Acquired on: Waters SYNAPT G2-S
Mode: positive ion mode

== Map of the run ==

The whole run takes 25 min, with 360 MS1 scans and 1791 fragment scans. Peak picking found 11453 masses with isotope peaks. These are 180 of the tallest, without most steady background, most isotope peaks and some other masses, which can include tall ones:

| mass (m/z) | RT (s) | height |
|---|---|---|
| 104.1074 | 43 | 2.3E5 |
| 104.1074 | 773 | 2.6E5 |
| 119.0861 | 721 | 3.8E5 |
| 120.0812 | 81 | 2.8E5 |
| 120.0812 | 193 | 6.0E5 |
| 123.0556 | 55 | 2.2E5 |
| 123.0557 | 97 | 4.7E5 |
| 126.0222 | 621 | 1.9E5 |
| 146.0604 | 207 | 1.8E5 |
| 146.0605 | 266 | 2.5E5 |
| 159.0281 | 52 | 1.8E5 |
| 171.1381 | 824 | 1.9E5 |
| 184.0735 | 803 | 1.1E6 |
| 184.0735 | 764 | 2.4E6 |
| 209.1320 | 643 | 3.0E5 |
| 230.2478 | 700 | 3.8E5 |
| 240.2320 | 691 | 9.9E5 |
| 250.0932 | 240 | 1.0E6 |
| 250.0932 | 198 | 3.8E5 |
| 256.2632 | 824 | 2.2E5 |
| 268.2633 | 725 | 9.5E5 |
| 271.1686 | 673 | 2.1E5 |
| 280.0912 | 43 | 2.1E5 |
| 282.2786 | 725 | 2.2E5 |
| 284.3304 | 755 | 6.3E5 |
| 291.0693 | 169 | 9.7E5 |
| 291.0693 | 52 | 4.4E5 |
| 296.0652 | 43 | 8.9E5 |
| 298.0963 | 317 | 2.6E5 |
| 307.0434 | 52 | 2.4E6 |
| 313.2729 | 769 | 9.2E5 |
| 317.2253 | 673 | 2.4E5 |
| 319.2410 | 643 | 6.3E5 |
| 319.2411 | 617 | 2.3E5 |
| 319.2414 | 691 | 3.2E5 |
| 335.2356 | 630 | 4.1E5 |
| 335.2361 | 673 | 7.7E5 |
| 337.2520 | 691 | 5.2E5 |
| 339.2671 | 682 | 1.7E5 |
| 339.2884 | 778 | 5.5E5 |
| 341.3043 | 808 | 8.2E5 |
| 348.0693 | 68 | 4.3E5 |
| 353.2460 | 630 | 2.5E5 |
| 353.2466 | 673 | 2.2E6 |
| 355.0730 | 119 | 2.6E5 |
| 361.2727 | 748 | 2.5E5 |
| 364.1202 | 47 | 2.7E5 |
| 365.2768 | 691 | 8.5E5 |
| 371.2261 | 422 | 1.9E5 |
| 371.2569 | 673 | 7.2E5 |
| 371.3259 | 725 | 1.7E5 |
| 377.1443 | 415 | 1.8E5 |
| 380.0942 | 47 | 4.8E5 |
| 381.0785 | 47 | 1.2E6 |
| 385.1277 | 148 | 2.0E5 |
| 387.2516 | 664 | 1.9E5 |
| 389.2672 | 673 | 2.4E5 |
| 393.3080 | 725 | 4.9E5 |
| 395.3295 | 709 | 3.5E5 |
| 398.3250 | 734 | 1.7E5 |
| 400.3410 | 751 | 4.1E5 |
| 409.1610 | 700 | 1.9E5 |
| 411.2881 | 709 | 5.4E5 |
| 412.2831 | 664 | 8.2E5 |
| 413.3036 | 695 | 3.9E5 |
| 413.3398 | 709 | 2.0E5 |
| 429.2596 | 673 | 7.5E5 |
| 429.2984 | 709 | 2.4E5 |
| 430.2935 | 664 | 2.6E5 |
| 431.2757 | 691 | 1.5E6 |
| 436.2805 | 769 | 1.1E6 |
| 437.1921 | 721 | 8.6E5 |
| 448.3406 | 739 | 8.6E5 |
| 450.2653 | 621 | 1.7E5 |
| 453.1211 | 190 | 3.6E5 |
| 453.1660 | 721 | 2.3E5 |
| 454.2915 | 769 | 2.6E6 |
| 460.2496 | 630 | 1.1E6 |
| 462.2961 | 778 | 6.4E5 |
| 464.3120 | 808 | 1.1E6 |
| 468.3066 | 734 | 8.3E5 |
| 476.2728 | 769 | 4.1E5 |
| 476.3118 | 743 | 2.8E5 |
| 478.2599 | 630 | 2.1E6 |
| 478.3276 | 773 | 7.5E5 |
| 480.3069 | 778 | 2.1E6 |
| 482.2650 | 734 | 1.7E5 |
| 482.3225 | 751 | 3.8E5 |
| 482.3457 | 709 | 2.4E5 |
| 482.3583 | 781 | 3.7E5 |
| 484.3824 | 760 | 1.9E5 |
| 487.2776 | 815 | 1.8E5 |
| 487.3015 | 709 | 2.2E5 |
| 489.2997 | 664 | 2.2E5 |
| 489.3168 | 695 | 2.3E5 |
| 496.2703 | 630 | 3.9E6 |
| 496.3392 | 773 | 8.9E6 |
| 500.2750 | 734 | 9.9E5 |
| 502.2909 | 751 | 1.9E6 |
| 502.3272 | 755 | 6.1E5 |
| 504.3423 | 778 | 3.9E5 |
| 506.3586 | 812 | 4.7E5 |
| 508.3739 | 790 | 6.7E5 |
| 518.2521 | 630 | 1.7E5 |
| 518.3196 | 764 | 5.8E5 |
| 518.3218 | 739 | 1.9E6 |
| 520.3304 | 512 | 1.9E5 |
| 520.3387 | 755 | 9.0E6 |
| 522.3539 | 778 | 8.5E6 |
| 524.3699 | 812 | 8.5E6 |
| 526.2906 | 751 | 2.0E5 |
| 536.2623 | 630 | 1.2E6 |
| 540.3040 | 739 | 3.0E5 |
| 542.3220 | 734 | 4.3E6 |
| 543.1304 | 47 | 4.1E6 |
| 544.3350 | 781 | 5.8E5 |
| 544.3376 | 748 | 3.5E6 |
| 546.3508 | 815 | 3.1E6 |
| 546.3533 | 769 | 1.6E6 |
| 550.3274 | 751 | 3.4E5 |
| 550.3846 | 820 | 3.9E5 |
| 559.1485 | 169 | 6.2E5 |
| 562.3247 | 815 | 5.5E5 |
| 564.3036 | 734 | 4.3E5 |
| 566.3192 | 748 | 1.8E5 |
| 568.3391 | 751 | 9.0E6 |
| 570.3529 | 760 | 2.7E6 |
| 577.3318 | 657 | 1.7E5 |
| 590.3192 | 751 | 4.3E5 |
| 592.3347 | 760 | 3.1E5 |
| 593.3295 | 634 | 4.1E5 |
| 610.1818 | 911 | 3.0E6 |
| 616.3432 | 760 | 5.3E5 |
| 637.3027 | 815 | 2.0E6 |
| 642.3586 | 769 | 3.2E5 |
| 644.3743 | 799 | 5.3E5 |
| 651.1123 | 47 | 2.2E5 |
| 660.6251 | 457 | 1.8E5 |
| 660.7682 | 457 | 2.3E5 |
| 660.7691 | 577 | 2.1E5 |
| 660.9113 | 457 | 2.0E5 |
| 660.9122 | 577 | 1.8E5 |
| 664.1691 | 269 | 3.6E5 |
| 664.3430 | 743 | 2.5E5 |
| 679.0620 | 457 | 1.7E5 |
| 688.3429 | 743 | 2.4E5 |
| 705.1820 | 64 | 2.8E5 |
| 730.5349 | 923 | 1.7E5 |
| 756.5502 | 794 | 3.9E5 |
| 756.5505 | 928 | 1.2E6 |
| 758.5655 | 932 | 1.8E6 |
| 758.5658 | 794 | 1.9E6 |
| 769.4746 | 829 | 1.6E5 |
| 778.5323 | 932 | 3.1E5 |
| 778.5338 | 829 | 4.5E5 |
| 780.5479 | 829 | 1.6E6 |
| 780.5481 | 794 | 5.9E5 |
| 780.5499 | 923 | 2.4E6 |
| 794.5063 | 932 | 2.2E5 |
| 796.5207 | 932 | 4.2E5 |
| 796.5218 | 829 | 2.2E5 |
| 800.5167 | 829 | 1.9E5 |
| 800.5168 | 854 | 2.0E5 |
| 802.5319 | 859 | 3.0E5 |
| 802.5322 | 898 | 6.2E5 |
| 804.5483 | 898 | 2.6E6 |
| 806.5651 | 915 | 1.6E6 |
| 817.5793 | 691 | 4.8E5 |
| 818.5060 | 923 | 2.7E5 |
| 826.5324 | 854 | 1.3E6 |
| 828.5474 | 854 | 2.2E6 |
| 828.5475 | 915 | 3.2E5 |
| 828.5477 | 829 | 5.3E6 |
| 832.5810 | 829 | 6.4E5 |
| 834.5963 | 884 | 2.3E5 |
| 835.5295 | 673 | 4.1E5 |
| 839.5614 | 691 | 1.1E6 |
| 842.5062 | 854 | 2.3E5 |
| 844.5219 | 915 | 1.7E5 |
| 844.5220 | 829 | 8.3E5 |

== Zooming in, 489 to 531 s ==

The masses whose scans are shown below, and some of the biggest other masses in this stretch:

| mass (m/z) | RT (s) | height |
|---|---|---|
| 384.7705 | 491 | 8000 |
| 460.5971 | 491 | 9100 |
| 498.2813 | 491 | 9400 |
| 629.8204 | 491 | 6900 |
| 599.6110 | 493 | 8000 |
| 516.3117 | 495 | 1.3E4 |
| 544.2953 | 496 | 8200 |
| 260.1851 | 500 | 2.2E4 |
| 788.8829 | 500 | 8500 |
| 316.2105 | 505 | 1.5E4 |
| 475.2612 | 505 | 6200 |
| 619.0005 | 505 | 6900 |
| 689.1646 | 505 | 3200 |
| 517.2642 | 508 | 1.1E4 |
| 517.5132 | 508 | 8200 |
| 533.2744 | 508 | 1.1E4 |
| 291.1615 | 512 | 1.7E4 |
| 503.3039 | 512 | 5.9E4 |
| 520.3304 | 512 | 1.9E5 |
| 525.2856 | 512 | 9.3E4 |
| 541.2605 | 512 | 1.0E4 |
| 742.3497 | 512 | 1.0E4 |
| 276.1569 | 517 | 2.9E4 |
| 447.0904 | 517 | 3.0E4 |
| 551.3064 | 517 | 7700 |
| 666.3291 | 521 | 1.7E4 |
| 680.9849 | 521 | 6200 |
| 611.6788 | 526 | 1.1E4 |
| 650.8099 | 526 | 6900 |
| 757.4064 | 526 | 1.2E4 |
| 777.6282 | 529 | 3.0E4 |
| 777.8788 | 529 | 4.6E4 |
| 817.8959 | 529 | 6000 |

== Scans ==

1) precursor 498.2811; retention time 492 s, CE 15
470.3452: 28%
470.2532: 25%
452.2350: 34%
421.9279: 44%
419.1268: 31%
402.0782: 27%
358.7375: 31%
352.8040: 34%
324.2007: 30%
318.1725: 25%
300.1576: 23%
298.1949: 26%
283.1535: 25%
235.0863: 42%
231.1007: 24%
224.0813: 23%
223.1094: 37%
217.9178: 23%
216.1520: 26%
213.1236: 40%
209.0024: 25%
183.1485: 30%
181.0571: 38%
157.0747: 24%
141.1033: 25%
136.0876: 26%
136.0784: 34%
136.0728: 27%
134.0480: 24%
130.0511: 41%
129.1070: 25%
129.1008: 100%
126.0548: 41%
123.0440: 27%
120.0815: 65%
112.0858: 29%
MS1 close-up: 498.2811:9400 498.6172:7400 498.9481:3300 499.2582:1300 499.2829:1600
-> Small ions: 141.1033 C7H13N2O+, 120.0815 C8H10N+. Often a marker: 120.0815 (phenylalanine immonium); isomers are possible. Formula: undetermined. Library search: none. The spectrum may be mixed.

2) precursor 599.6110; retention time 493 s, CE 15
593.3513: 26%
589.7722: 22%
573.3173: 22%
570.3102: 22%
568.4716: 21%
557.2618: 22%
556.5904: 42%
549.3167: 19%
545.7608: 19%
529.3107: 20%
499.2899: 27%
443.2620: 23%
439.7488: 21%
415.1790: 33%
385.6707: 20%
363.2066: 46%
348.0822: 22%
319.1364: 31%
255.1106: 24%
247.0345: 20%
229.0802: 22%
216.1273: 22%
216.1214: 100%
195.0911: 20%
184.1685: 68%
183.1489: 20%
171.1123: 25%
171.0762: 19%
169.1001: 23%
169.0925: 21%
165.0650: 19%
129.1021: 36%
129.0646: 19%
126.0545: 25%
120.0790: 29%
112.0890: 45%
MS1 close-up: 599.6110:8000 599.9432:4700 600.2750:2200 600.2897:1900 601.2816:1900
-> Small ions: 171.0762 C7H11N2O3+. Formula: undetermined. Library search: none. The spectrum may be mixed.

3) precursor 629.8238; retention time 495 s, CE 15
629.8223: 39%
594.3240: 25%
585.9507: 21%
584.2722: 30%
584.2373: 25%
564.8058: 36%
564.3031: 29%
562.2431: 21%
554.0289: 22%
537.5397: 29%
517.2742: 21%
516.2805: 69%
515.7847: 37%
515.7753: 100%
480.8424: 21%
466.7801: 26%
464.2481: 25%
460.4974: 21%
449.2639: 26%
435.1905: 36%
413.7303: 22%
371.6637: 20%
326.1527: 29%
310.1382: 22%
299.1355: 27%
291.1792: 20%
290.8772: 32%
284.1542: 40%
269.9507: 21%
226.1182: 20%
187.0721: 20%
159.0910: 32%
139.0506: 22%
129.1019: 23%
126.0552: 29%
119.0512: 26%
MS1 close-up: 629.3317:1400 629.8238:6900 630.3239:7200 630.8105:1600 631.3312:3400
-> Small ions: 139.0506 C6H7N2O2+, 126.0552 C6H8NO2+. Formula: undetermined. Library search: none. The spectrum may be mixed.

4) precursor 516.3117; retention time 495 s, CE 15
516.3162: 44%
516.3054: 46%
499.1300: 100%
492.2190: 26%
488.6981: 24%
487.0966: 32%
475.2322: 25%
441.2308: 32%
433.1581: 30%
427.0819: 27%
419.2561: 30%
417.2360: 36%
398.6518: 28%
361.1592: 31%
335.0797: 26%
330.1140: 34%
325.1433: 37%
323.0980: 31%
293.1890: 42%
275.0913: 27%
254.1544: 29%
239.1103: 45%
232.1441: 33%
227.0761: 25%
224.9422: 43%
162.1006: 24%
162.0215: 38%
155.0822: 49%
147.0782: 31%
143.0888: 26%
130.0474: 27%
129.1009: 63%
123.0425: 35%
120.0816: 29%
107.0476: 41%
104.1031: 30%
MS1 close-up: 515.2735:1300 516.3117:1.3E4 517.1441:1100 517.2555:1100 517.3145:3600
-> Small ions: 155.0822 C7H11N2O2+, 120.0816 C8H10N+. Often a marker: 120.0816 (phenylalanine immonium); isomers are possible. Formula: undetermined. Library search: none. The spectrum may be mixed.

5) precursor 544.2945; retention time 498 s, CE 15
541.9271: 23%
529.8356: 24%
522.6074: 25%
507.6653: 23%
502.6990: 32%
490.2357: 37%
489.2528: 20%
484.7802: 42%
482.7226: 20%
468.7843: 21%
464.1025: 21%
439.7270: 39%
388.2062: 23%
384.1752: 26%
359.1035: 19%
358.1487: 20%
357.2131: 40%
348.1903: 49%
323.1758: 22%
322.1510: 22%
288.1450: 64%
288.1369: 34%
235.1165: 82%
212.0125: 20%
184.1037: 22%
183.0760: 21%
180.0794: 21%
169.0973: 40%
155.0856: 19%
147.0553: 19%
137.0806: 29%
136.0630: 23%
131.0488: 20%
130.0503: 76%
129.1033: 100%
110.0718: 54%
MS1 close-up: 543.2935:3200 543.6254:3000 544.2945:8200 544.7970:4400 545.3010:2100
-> Small ions: 155.0856 C12H11+, 130.0503 C5H8NO3+, 129.1033 C6H13N2O+. Formula: undetermined. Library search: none. The spectrum may be mixed.

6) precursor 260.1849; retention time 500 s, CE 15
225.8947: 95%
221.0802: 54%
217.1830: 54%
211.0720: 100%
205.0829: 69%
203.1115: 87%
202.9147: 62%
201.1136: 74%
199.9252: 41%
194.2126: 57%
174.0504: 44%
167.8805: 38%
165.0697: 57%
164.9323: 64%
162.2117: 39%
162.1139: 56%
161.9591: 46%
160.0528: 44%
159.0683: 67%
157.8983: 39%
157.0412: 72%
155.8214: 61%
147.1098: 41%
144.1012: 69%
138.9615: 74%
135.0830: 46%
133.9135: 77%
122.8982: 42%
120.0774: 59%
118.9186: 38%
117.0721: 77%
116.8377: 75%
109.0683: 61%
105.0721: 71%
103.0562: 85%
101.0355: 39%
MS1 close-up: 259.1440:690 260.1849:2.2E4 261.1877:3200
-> Ion formula probably C13H26NO4+. Much of the strong signal is not assigned to this ion.

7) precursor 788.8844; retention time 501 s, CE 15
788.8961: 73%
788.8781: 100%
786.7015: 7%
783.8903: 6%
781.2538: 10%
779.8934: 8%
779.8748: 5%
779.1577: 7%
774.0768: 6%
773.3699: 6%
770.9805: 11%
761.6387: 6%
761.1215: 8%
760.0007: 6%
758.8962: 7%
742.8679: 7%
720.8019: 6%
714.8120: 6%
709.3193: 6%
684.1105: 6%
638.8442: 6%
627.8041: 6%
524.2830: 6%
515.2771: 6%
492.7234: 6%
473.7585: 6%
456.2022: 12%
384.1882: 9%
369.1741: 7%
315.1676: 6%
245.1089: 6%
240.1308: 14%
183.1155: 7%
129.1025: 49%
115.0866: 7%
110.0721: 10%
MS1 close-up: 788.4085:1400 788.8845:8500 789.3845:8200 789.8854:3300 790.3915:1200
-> Small ions: 129.1025 C6H13N2O+, 115.0866 C5H11N2O+. Formula: undetermined. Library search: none. The spectrum may be mixed.

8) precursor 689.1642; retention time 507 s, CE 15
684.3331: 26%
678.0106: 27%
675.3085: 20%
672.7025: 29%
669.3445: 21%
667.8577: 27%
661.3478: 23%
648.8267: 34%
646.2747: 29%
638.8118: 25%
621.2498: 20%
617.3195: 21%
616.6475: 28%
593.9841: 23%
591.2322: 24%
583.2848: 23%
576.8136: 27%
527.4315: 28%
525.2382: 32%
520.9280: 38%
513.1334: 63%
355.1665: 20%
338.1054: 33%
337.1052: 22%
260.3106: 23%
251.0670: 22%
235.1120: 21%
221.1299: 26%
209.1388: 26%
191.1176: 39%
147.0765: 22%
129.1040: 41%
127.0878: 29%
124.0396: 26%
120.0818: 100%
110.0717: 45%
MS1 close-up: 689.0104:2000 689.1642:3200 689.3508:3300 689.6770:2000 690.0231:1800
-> Neutral losses: C6H8O6 to 513.1334. Small ions: 147.0765 C5H11N2O3+, 124.0396 C6H6NO2+, 120.0818 C8H10N+. Often a marker: 120.0818 (phenylalanine immonium); isomers are possible. Formula: undetermined. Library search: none. The spectrum may be mixed.

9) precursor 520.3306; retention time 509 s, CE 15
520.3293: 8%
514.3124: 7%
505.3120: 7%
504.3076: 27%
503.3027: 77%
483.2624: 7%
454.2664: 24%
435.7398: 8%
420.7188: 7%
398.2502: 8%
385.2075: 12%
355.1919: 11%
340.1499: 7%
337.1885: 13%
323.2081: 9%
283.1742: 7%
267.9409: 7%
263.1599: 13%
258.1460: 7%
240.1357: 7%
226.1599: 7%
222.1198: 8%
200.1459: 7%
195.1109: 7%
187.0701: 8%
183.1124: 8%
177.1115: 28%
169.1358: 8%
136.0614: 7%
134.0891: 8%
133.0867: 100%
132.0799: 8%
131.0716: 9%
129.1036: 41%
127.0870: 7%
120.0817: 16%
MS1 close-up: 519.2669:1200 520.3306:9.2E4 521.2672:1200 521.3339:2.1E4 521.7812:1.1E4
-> Ion formula probably C22H50NO12+. This scan alone may not settle the call.

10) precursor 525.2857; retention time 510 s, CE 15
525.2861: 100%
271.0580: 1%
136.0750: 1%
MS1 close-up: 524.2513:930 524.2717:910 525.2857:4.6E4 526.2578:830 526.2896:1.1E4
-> Appears at about the same time as scan 9, and together they fit one molecule, C22H46O12, as [M+NH4]+ there and [M+Na]+ here. Likely undecaethylene glycol, OCCOCCOCCOCCOCCOCCOCCOCCOCCOCCOCCO (C22H46O12, [M+Na]+). This ion alone may not settle the call.

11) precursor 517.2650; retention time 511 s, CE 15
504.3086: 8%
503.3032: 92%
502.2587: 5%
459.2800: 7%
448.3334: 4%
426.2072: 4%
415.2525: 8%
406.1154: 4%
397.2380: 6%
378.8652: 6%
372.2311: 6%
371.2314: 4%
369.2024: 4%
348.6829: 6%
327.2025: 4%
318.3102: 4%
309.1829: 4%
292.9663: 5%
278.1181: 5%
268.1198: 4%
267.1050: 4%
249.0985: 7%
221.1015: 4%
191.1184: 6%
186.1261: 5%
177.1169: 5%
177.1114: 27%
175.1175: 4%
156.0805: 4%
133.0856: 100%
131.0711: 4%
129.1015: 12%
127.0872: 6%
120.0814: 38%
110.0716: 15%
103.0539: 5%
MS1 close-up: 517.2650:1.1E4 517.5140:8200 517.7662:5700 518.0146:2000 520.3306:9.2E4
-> Small ions: 127.0872 C6H11N2O+, 120.0814 C8H10N+. Often a marker: 120.0814 (phenylalanine immonium); isomers are possible. Formula: undetermined. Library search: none. The spectrum may be mixed.

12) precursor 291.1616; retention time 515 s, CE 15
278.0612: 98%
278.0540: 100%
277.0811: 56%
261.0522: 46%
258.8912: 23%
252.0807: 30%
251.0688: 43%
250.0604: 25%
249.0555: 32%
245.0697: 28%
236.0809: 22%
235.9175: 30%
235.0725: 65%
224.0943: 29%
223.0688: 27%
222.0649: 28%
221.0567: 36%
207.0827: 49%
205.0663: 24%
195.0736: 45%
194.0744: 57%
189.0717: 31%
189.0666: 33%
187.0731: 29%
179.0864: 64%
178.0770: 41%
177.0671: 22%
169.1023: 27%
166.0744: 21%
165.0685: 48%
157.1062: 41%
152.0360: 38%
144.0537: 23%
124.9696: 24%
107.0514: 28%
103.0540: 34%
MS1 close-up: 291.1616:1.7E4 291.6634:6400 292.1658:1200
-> Small ions: 169.1023 C13H13+, 103.0540 C8H7+. Formula: undetermined. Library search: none.

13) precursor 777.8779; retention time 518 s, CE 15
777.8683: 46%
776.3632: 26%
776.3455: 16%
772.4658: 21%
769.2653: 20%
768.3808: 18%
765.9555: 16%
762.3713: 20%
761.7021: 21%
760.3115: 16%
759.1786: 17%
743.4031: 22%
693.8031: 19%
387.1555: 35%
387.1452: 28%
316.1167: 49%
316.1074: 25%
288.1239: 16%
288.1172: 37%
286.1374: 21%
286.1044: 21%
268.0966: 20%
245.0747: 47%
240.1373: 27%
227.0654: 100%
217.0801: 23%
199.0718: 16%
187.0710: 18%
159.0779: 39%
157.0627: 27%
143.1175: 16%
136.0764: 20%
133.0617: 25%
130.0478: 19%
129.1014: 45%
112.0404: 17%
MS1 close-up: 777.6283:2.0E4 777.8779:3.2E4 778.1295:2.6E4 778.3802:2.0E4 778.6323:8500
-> Likely multiply charged ion. This ion alone may not settle the call. The spectrum may be mixed.

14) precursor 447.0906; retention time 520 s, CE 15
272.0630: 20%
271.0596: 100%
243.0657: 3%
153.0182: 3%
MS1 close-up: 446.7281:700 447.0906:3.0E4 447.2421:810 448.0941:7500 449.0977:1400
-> C21H19O11+; most likely C21H18O11 as [M+H]+. No structure assigned. This scan alone may not settle the call.
Peak assignments: m/z 271.0596 C15H11O5+
Ranked candidates for C21H18O11 [M+H]+: O=C(O)C1OC(Oc2cc(O)c3c(=O)c(-c4ccc(O)cc4)coc3c2)C(O)C(O)C1O (15%); not listed (85%)

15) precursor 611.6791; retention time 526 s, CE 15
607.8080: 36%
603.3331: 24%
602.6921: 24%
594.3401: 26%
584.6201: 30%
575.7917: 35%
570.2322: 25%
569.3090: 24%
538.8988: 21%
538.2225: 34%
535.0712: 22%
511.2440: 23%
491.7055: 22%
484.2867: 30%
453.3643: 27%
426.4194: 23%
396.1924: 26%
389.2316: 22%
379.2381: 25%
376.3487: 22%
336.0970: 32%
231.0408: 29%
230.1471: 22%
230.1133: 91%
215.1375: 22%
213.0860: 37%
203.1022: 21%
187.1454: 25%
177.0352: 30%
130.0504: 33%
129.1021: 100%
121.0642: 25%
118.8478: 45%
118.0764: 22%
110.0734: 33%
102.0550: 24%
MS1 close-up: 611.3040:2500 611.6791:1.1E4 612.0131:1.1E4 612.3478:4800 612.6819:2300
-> Small ions: 130.0504 C5H8NO3+, 102.0550 C4H8NO2+. Formula: undetermined. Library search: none. The spectrum may be mixed.

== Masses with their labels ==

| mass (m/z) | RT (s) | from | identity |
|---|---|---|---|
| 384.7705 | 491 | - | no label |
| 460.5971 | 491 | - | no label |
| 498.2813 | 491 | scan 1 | no label |
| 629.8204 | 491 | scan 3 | no label |
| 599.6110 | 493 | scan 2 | no label |
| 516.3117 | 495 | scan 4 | no label |
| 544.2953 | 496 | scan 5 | no label |
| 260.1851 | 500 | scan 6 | tentatively C13H26NO4+ (the spectrum may be mixed) |
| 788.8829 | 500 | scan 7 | no label |
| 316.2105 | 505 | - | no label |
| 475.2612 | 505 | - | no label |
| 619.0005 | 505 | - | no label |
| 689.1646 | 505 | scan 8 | no label |
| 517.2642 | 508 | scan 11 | no label |
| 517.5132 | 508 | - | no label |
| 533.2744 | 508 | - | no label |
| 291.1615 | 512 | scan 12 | no label |
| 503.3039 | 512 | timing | probably [M+H]+ of the molecule that gives 525.2856 (likely undecaethylene glycol), usually a lab contaminant |
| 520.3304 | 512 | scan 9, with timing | probably [M+NH4]+ of the molecule that gives 525.2856 (likely undecaethylene glycol), usually a lab contaminant |
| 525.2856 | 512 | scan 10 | likely undecaethylene glycol, C22H46O12 [M+Na]+, usually a lab contaminant |
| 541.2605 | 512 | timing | probably [M+K]+ of the molecule that gives 525.2856 (likely undecaethylene glycol), usually a lab contaminant |
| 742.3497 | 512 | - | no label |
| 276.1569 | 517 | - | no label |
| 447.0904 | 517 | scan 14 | probably C21H18O11 [M+H]+ |
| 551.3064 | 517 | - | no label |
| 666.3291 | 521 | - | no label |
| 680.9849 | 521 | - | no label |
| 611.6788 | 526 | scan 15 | no label |
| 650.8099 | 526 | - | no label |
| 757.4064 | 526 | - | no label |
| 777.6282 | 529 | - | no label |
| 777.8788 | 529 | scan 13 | probably a multiply charged ion |
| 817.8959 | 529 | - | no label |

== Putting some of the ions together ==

- At 512 s, 4 masses probably come from one molecule, likely undecaethylene glycol (C22H46O12), usually a lab contaminant: 525.2856 [M+Na]+, 503.3039 [M+H]+, 520.3304 [M+NH4]+ and 541.2605 [M+K]+.